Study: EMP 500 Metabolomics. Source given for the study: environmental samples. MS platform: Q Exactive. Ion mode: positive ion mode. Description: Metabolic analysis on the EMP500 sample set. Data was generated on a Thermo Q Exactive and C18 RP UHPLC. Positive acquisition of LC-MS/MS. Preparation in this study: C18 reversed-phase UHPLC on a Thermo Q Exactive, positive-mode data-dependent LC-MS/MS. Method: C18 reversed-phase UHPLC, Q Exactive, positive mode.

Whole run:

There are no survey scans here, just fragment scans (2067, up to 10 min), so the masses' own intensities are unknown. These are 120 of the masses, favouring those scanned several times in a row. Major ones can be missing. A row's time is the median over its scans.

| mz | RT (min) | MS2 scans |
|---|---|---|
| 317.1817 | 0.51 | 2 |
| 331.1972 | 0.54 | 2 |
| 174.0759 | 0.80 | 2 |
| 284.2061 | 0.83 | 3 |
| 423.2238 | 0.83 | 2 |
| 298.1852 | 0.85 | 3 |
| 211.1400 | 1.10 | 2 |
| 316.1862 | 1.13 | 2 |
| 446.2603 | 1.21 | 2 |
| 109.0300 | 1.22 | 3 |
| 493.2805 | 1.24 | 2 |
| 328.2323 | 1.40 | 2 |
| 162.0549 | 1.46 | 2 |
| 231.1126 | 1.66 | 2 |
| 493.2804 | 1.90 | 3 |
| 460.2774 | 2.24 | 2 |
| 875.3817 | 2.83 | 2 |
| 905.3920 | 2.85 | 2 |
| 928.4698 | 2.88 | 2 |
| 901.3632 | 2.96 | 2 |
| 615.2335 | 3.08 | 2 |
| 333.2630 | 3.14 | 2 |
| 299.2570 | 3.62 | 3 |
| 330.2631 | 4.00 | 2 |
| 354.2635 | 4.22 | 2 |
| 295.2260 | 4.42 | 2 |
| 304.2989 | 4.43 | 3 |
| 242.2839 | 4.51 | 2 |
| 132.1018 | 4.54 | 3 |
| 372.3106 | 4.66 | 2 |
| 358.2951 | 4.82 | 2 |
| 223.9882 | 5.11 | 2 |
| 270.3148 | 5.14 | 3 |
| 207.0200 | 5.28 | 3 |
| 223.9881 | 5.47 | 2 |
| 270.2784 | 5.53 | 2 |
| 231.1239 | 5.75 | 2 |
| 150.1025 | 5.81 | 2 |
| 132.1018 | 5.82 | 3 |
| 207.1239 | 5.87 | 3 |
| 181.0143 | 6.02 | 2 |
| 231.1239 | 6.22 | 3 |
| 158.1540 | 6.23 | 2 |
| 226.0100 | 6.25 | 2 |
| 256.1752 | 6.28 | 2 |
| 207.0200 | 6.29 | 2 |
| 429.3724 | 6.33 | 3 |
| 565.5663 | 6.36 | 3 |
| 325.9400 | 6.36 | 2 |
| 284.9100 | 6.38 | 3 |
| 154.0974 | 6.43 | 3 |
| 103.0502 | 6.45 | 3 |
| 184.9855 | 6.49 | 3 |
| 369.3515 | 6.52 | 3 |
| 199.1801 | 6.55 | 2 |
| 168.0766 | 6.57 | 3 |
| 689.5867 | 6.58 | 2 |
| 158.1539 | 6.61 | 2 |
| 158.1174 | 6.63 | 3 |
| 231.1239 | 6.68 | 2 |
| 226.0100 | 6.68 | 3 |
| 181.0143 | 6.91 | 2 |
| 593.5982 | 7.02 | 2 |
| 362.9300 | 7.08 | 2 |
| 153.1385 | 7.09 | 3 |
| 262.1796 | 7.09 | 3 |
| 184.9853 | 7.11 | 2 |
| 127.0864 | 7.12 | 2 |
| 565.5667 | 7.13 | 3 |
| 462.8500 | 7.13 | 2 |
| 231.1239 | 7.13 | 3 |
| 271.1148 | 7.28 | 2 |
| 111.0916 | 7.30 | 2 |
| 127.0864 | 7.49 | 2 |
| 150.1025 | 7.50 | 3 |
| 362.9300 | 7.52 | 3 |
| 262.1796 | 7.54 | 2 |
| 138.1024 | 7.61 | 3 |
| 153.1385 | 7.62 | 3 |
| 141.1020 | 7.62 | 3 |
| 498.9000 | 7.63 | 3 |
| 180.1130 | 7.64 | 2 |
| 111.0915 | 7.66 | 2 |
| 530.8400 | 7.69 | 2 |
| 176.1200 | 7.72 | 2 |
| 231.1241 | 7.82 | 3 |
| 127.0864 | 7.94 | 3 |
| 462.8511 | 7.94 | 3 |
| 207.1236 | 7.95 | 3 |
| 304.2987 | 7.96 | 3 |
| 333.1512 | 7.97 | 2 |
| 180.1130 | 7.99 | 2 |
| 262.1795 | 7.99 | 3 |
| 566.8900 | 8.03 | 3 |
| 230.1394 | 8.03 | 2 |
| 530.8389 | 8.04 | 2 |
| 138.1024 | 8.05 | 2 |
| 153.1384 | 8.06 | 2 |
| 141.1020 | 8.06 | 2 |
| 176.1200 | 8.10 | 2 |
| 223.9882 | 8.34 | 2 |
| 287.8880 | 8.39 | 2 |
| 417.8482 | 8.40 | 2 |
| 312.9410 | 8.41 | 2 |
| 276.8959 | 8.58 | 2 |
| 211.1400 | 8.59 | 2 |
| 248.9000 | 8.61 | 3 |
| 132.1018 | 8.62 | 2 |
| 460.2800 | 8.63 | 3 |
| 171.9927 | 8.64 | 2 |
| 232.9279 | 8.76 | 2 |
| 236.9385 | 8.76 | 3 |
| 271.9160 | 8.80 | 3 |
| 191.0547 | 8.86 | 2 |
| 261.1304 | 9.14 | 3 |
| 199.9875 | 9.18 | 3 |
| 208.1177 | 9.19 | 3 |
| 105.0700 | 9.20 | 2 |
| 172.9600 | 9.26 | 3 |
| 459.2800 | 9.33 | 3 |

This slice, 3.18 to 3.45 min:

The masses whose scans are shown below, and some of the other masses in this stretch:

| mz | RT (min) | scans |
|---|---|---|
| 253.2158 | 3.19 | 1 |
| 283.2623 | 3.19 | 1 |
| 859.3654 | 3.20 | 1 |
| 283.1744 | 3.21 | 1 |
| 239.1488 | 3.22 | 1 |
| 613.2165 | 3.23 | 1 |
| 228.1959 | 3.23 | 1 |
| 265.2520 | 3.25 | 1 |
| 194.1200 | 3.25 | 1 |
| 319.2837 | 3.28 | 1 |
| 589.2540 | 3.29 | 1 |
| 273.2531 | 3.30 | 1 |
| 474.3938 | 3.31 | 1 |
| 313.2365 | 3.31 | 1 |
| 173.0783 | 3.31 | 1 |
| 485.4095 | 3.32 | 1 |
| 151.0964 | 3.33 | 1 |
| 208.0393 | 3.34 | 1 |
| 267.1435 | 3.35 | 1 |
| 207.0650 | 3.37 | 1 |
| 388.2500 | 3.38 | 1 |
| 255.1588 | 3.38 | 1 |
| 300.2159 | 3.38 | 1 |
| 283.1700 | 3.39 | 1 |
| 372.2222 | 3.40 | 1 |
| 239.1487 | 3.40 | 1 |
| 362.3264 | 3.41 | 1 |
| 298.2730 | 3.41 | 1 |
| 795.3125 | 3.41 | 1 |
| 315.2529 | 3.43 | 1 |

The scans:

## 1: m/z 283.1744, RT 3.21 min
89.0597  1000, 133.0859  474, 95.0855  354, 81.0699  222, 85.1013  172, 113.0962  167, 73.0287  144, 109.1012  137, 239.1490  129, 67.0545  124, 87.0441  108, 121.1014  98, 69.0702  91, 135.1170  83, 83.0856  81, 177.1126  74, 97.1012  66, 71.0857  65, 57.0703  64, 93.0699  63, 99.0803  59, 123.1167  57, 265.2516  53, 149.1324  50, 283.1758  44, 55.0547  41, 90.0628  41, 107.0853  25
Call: Likely Hexaethylene glycol, OCCOCCOCCOCCOCCOCCO (C12H26O7, [M+H]+). (p = 0.89). Likely class: Organooxygen compounds.
Fragment ions: 283.1758 C12H27O7+ precursor; 239.1490 C10H23O6+; 177.1126 C8H17O4+ (*CCOCCOCCOCCO); 149.1324 C11H17+; 135.1170 C10H15+; 133.0859 C6H13O3+ (*CCOCCOCCO); 123.1167 C9H15+; 121.1014 C9H13+; 113.0962 C7H13O+; 109.1012 C8H13+; 99.0803 C6H11O+; 97.1012 C7H13+; 95.0855 C7H11+; 93.0699 C7H9+; 89.0597 C4H9O2+ (*CCOCCO); 87.0441 C4H7O2+; 85.1013 C6H13+; 83.0856 C6H11+; 81.0699 C6H9+; 73.0287 C3H5O2+; 71.0857 C5H11+; 69.0702 C5H9+; 67.0545 C5H7+; 57.0703 C4H9+; 55.0547 C4H7+
Chance of each structure for C12H26O7 [M+H]+: Hexaethylene glycol, OCCOCCOCCOCCOCCOCCO 0.89; other 0.11

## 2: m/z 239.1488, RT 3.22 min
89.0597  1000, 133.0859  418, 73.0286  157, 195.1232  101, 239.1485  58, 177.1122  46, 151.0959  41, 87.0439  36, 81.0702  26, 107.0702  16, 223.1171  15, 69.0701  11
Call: The ion is C10H23O6+. (p = 1.00).
Fragment ions: 239.1485 C10H23O6+ precursor; 195.1232 C8H19O5+; 177.1122 C8H17O4+; 151.0959 C6H15O4+; 133.0859 C6H13O3+; 89.0597 C4H9O2+; 73.0286 C3H5O2+

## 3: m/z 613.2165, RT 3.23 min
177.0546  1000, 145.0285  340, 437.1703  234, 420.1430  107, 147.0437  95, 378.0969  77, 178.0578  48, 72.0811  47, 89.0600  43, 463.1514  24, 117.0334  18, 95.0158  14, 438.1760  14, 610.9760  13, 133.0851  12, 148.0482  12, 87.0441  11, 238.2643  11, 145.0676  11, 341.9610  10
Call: Best ion formula, uncertain: C34H33N2O9+. (p = 0.63).
Fragment ions: 437.1703 C24H25N2O6+; 420.1430 C24H22NO6+; 378.0969 C21H16NO6+; 177.0546 C10H9O3+; 147.0437 C9H7O2+; 145.0285 C9H5O2+; 72.0811 C4H10N+

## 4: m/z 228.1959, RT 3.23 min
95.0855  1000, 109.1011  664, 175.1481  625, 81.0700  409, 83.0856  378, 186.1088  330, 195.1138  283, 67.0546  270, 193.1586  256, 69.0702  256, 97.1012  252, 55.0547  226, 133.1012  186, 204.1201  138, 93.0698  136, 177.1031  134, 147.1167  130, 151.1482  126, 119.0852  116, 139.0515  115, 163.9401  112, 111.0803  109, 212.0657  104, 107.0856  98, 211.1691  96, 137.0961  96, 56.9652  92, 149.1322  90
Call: The ion is C13H26NO2+. (p = 1.00).
Fragment ions: 211.1691 C13H23O2+; 193.1586 C13H21O+; 175.1481 C13H19+; 151.1482 C11H19+; 149.1322 C11H17+; 147.1167 C11H15+; 133.1012 C10H13+; 119.0852 C9H11+; 111.0803 C7H11O+; 109.1011 C8H13+; 107.0856 C8H11+; 97.1012 C7H13+; 95.0855 C7H11+; 93.0698 C7H9+; 83.0856 C6H11+; 81.0700 C6H9+; 69.0702 C5H9+; 67.0546 C5H7+; 55.0547 C4H7+

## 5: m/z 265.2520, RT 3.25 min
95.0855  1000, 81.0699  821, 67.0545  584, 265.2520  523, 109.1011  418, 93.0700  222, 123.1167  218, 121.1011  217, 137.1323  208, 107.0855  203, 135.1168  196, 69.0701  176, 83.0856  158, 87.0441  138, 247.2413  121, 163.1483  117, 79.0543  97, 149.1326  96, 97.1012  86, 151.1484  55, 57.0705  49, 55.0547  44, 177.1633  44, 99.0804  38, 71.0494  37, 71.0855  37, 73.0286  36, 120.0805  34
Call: The ion is C18H33O+. (p = 1.00).
Fragment ions: 265.2520 C18H33O+ precursor; 247.2413 C18H31+; 177.1633 C13H21+; 163.1483 C12H19+; 151.1484 C11H19+; 149.1326 C11H17+; 137.1323 C10H17+; 135.1168 C10H15+; 123.1167 C9H15+; 121.1011 C9H13+; 109.1011 C8H13+; 107.0855 C8H11+; 97.1012 C7H13+; 95.0855 C7H11+; 93.0700 C7H9+; 83.0856 C6H11+; 81.0699 C6H9+; 79.0543 C6H7+; 69.0701 C5H9+; 67.0545 C5H7+; 57.0705 C4H9+; 55.0547 C4H7+

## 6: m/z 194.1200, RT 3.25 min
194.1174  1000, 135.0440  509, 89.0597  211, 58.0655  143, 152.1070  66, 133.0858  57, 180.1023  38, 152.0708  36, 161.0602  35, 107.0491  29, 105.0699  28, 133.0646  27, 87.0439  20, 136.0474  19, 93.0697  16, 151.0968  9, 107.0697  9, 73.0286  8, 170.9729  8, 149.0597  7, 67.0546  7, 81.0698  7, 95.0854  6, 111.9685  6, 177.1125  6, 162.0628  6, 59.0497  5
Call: C11H16NO2+; most likely C11H15NO2 as [M+H]+. No structure assigned. (p = 0.81).
Fragment ions: 194.1174 C11H16NO2+ precursor; 180.1023 C10H14NO2+; 152.1070 C9H14NO+; 152.0708 C8H10NO2+; 135.0440 C8H7O2+; 133.0646 C9H9O+; 107.0491 C7H7O+; 105.0699 C8H9+; 58.0655 C3H8N+
Chance of each structure for C11H15NO2 [M+H]+: Butyl 4-aminobenzoate, CCCCOC(=O)c1ccc(N)cc1 0.20; pentyl pyridine-4-carboxylate, CCCCCOC(=O)c1ccncc1 0.04; other 0.76

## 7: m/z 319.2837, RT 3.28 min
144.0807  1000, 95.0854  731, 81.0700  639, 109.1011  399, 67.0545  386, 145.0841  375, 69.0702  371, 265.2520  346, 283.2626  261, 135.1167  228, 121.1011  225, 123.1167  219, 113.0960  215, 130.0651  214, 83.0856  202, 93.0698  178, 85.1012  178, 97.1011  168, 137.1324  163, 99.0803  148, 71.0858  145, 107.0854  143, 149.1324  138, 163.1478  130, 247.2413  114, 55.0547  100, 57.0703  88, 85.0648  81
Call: C18H39O4+; most likely C18H38O4 as [M+H]+. No structure assigned. (p = 0.89).
Fragment ions: 283.2626 C18H35O2+; 265.2520 C18H33O+; 247.2413 C18H31+; 163.1478 C12H19+; 149.1324 C11H17+; 137.1324 C10H17+; 135.1167 C10H15+; 123.1167 C9H15+; 121.1011 C9H13+; 113.0960 C7H13O+; 109.1011 C8H13+; 107.0854 C8H11+; 99.0803 C6H11O+; 97.1011 C7H13+; 95.0854 C7H11+; 93.0698 C7H9+; 85.1012 C6H13+; 85.0648 C5H9O+; 83.0856 C6H11+; 81.0700 C6H9+; 71.0858 C5H11+; 69.0702 C5H9+; 67.0545 C5H7+; 57.0703 C4H9+; 55.0547 C4H7+

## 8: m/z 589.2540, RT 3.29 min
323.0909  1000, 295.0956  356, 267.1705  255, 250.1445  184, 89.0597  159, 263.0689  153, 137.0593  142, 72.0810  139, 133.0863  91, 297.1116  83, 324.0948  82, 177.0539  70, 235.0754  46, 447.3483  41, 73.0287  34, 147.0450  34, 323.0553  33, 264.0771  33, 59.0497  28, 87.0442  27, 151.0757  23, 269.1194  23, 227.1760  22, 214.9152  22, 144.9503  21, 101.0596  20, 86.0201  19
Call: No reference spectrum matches. No confident formula. By mass alone: 133.0863 C6H13O3+, 89.0597 C4H9O2+, 72.0810 C4H10N+.

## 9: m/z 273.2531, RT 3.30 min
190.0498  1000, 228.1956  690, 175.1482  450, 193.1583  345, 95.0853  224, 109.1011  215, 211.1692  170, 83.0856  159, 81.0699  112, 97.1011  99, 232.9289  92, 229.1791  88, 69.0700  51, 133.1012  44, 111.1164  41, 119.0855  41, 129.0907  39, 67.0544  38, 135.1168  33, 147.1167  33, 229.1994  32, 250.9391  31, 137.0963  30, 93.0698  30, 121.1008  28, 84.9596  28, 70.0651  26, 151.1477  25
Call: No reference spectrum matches. No confident formula. Losses from the precursor: C2H7N to 228.1956. By mass alone: 97.1011 C7H13+, 95.0853 C7H11+, 83.0856 C6H11+, 69.0700 C5H9+.

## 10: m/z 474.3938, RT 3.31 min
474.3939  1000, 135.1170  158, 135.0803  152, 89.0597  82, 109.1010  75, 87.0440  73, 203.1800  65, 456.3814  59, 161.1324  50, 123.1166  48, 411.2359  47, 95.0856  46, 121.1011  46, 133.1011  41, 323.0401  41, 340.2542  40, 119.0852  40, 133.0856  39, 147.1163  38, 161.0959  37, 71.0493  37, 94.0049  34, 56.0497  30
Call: The ion is C30H52NO3+. (p = 1.00).
Fragment ions: 474.3939 C30H52NO3+ precursor; 456.3814 C30H50NO2+; 203.1800 C15H23+; 161.1324 C12H17+; 161.0959 C11H13O+; 147.1163 C11H15+; 135.1170 C10H15+; 135.0803 C9H11O+; 133.1011 C10H13+; 123.1166 C9H15+; 121.1011 C9H13+; 119.0852 C9H11+; 109.1010 C8H13+; 95.0856 C7H11+; 87.0440 C4H7O2+; 71.0493 C4H7O+; 56.0497 C3H6N+
Chance of each structure for C30H48O3 [M+NH4]+: Betulinic Acid, C=C(C)C1CCC2(C(=O)O)CCC3(C)C(CCC4C5(C)CCC(O)C(C)(C)C5CCC43C)C12 0.13; Oleanolic acid, CC1(C)CCC2(C(=O)O)CCC3(C)C(=CCC4C5(C)CCC(O)C(C)(C)C5CCC43C)C2C1 0.04; other 0.83

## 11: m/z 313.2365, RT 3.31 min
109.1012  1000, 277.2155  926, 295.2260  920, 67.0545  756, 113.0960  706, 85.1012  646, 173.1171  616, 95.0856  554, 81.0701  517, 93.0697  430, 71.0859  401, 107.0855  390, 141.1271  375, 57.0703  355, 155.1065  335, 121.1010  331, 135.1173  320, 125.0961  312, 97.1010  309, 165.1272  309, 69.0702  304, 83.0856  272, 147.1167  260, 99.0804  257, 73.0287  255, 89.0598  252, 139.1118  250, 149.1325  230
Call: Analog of FA 18:2;O; mass difference +15.9949, +O. 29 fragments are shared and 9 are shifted. Formula C18H32O4, [M+H]+. Likely change: an extra oxygen (hydroxylated or oxidized form). Treat the relationship as a lead only.
Fragment ions: 295.2260 C18H31O3+; 277.2155 C18H29O2+; 165.1272 C11H17O+; 155.1065 C9H15O2+; 149.1325 C11H17+; 147.1167 C11H15+; 139.1118 C9H15O+; 135.1173 C10H15+; 125.0961 C8H13O+; 121.1010 C9H13+; 113.0960 C7H13O+; 109.1012 C8H13+; 107.0855 C8H11+; 99.0804 C6H11O+; 97.1010 C7H13+; 95.0856 C7H11+; 93.0697 C7H9+; 85.1012 C6H13+; 83.0856 C6H11+; 81.0701 C6H9+; 71.0859 C5H11+; 69.0702 C5H9+; 67.0545 C5H7+; 57.0703 C4H9+

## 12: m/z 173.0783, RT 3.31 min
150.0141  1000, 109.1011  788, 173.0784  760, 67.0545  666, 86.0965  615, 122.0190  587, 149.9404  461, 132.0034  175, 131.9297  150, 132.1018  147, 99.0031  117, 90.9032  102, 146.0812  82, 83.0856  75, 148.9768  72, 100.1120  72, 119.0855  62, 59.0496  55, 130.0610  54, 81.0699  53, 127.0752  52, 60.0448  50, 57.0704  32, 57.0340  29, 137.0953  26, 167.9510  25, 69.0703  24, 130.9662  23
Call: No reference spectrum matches. No confident formula. By mass alone: 59.0496 C3H7O+.

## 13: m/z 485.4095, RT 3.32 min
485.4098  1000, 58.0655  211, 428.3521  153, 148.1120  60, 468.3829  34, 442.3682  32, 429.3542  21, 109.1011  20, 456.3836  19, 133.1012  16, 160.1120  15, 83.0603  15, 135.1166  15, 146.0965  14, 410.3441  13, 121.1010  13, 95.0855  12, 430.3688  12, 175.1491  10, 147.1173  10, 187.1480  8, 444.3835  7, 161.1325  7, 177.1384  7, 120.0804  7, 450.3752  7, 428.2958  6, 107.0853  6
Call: C31H53N2O2+; most likely C31H52N2O2 as [M+H]+. No structure assigned. (p = 0.82).
Fragment ions: 485.4098 C31H53N2O2+ precursor; 468.3829 C31H50NO2+; 456.3836 C30H50NO2+; 442.3682 C29H48NO2+; 430.3688 C28H48NO2+; 428.3521 C28H46NO2+; 175.1491 C13H19+; 160.1120 C11H14N+; 148.1120 C10H14N+; 147.1173 C11H15+; 146.0965 C10H12N+; 135.1166 C10H15+; 133.1012 C10H13+; 121.1010 C9H13+; 109.1011 C8H13+; 95.0855 C7H11+; 83.0603 C4H7N2+; 58.0655 C3H8N+

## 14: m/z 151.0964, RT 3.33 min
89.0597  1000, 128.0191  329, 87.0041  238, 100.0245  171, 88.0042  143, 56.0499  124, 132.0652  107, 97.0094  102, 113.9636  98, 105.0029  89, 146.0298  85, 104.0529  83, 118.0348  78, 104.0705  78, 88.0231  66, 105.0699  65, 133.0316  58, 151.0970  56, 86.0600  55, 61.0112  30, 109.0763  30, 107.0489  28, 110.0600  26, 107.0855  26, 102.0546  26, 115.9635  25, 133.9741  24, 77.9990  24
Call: Likely Triethylene glycol, OCCOCCOCCO (C6H14O4, [M+H]+).

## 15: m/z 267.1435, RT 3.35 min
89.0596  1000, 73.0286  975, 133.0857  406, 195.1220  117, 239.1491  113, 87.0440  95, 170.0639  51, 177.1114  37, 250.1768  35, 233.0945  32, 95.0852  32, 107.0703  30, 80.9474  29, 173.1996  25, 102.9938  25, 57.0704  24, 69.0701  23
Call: C11H23O7+; most likely C11H22O7 as [M+H]+. No structure assigned. (p = 0.97).
Fragment ions: 239.1491 C10H23O6+; 195.1220 C8H19O5+; 133.0857 C6H13O3+; 89.0596 C4H9O2+; 87.0440 C4H7O2+; 73.0286 C3H5O2+
Chance of each structure for C11H22O7 [M+H]+: O=COCCOCCOCCOCCOCCO (in silico) 0.21; other 0.79

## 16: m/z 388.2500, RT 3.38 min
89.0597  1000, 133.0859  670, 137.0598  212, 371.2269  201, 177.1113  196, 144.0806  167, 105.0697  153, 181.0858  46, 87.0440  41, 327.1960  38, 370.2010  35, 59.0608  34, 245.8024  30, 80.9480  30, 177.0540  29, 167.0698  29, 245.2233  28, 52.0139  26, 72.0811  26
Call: Precursor ion composition C20H38NO4S+; no structure assigned.
Fragment ions: 371.2269 C20H35O4S+; 181.0858 C10H13O3+; 144.0806 C10H10N+; 137.0598 C8H9O2+; 105.0697 C8H9+; 87.0440 C4H7O2+

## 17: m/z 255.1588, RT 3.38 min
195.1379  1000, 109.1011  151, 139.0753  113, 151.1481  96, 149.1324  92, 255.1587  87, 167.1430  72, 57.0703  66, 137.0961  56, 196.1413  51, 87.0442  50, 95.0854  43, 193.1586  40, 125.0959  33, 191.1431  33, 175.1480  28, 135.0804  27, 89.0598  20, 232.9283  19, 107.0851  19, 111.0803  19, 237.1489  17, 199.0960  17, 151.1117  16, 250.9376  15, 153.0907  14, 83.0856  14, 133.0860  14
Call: The ion is C14H23O4+. (p = 0.99).
Fragment ions: 255.1587 C14H23O4+ precursor; 195.1379 C12H19O2+; 193.1586 C13H21O+; 167.1430 C11H19O+; 151.1481 C11H19+; 149.1324 C11H17+; 139.0753 C8H11O2+; 137.0961 C9H13O+; 109.1011 C8H13+; 95.0854 C7H11+; 87.0442 C4H7O2+; 57.0703 C4H9+

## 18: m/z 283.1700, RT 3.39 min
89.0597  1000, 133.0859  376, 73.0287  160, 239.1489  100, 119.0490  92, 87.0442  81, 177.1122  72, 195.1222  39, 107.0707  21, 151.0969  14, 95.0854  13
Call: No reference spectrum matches. No confident formula. By mass alone: 133.0859 C6H13O3+, 89.0597 C4H9O2+, 87.0442 C4H7O2+, 73.0287 C3H5O2+.

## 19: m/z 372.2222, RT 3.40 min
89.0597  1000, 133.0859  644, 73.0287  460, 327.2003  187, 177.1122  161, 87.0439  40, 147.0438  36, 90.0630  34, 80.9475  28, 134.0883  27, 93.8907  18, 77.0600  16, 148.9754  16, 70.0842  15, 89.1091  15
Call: C15H34NO9+; most likely C15H30O9 as [M+NH4]+. No structure assigned. (p = 0.98).
Fragment ions: 327.2003 C14H31O8+; 177.1122 C8H17O4+; 133.0859 C6H13O3+; 89.0597 C4H9O2+; 73.0287 C3H5O2+
Chance of each structure for C15H30O9 [M+NH4]+: O=COCCOCCOCCOCCOCCOCCOCCO (in silico) 0.22; O=C(O)CCOCCOCCOCCOCCOCCOCCO 0.05; other 0.73

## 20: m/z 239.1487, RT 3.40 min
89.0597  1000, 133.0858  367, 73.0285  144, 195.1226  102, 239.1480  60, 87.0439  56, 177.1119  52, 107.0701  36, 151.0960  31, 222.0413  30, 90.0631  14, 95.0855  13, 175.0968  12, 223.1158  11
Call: Likely pentaethylene glycol, OCCOCCOCCOCCOCCO (C10H22O6, [M+H]+). (p = 0.88). Likely class: Organooxygen compounds.
Fragment ions: 239.1480 C10H23O6+ precursor; 195.1226 C8H19O5+; 177.1119 C8H17O4+ (*CCOCCOCCOCCO); 133.0858 C6H13O3+ (*CCOCCOCCO); 89.0597 C4H9O2+ (*CCOCCO); 87.0439 C4H7O2+; 73.0285 C3H5O2+
Chance of each structure for C10H22O6 [M+H]+: pentaethylene glycol, OCCOCCOCCOCCOCCO 0.88; other 0.12

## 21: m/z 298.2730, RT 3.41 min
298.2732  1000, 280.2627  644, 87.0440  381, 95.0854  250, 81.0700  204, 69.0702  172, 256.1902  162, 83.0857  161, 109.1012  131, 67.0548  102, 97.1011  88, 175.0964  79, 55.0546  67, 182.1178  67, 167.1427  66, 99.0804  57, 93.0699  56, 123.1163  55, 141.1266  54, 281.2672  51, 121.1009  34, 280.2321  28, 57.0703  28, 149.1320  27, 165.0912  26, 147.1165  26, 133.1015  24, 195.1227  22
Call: The ion is C18H36NO2+. (p = 1.00).
Fragment ions: 298.2732 C18H36NO2+ precursor; 280.2627 C18H34NO+; 167.1427 C11H19O+; 149.1320 C11H17+; 141.1266 C9H17O+; 123.1163 C9H15+; 121.1009 C9H13+; 109.1012 C8H13+; 99.0804 C6H11O+; 97.1011 C7H13+; 95.0854 C7H11+; 93.0699 C7H9+; 87.0440 C4H7O2+; 83.0857 C6H11+; 81.0700 C6H9+; 69.0702 C5H9+; 67.0548 C5H7+; 57.0703 C4H9+; 55.0546 C4H7+

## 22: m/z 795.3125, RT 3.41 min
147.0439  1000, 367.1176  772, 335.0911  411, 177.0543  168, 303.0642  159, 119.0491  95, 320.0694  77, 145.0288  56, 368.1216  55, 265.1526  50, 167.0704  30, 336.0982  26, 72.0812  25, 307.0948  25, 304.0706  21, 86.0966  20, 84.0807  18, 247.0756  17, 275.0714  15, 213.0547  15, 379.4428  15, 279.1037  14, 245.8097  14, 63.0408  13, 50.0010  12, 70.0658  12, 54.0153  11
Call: Best ion formula, uncertain: C44H47N2O12+. (p = 0.61).
Fragment ions: 367.1176 C21H19O6+; 335.0911 C20H15O5+; 303.0642 C19H11O4+; 177.0543 C10H9O3+; 147.0439 C9H7O2+; 145.0288 C9H5O2+; 119.0491 C8H7O+

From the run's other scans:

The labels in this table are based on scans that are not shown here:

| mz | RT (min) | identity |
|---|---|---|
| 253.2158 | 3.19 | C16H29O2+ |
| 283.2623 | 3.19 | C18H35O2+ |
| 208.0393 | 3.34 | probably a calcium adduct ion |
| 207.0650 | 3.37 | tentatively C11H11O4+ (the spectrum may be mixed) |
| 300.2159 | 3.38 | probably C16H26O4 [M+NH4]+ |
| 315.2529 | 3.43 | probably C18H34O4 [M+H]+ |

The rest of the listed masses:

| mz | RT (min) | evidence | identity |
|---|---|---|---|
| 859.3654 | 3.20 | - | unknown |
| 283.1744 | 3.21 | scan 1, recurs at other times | likely Hexaethylene glycol, C12H26O7 [M+H]+, usually a lab contaminant (perhaps background, or a peak's tail) |
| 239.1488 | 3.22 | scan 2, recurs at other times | C10H23O6+ (perhaps background, or a peak's tail) |
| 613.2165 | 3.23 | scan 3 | tentatively C34H33N2O9+ |
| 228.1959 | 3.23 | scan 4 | C13H26NO2+ |
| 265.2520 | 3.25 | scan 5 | C18H33O+ |
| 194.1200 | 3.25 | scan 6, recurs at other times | probably C11H15NO2 [M+H]+ (perhaps background, or a peak's tail) |
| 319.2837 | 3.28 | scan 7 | probably C18H38O4 [M+H]+ |
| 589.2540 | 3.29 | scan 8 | unknown |
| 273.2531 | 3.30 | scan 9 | unknown |
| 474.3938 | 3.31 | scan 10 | C30H52NO3+ |
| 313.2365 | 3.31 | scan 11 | probably C18H32O4 [M+H]+ |
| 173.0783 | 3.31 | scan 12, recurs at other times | unknown (perhaps background, or a peak's tail) |
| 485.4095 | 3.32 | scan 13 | probably C31H52N2O2 [M+H]+ |
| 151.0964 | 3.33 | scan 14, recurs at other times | likely Triethylene glycol, C6H14O4 [M+H]+, usually a lab contaminant (perhaps background, or a peak's tail) |
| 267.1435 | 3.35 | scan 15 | probably C11H22O7 [M+H]+ |
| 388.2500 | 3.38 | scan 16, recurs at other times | C20H38NO4S+ (perhaps background, or a peak's tail) |
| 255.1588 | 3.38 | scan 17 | C14H23O4+ |
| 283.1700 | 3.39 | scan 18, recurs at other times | unknown (perhaps background, or a peak's tail) |
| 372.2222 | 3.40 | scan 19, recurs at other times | probably C15H30O9 [M+NH4]+ (perhaps background, or a peak's tail) |
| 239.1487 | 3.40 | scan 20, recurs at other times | likely pentaethylene glycol, C10H22O6 [M+H]+, usually a lab contaminant (perhaps background, or a peak's tail) |
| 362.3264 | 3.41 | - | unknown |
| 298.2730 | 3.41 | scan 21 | C18H36NO2+ |
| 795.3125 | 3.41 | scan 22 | tentatively C44H47N2O12+ |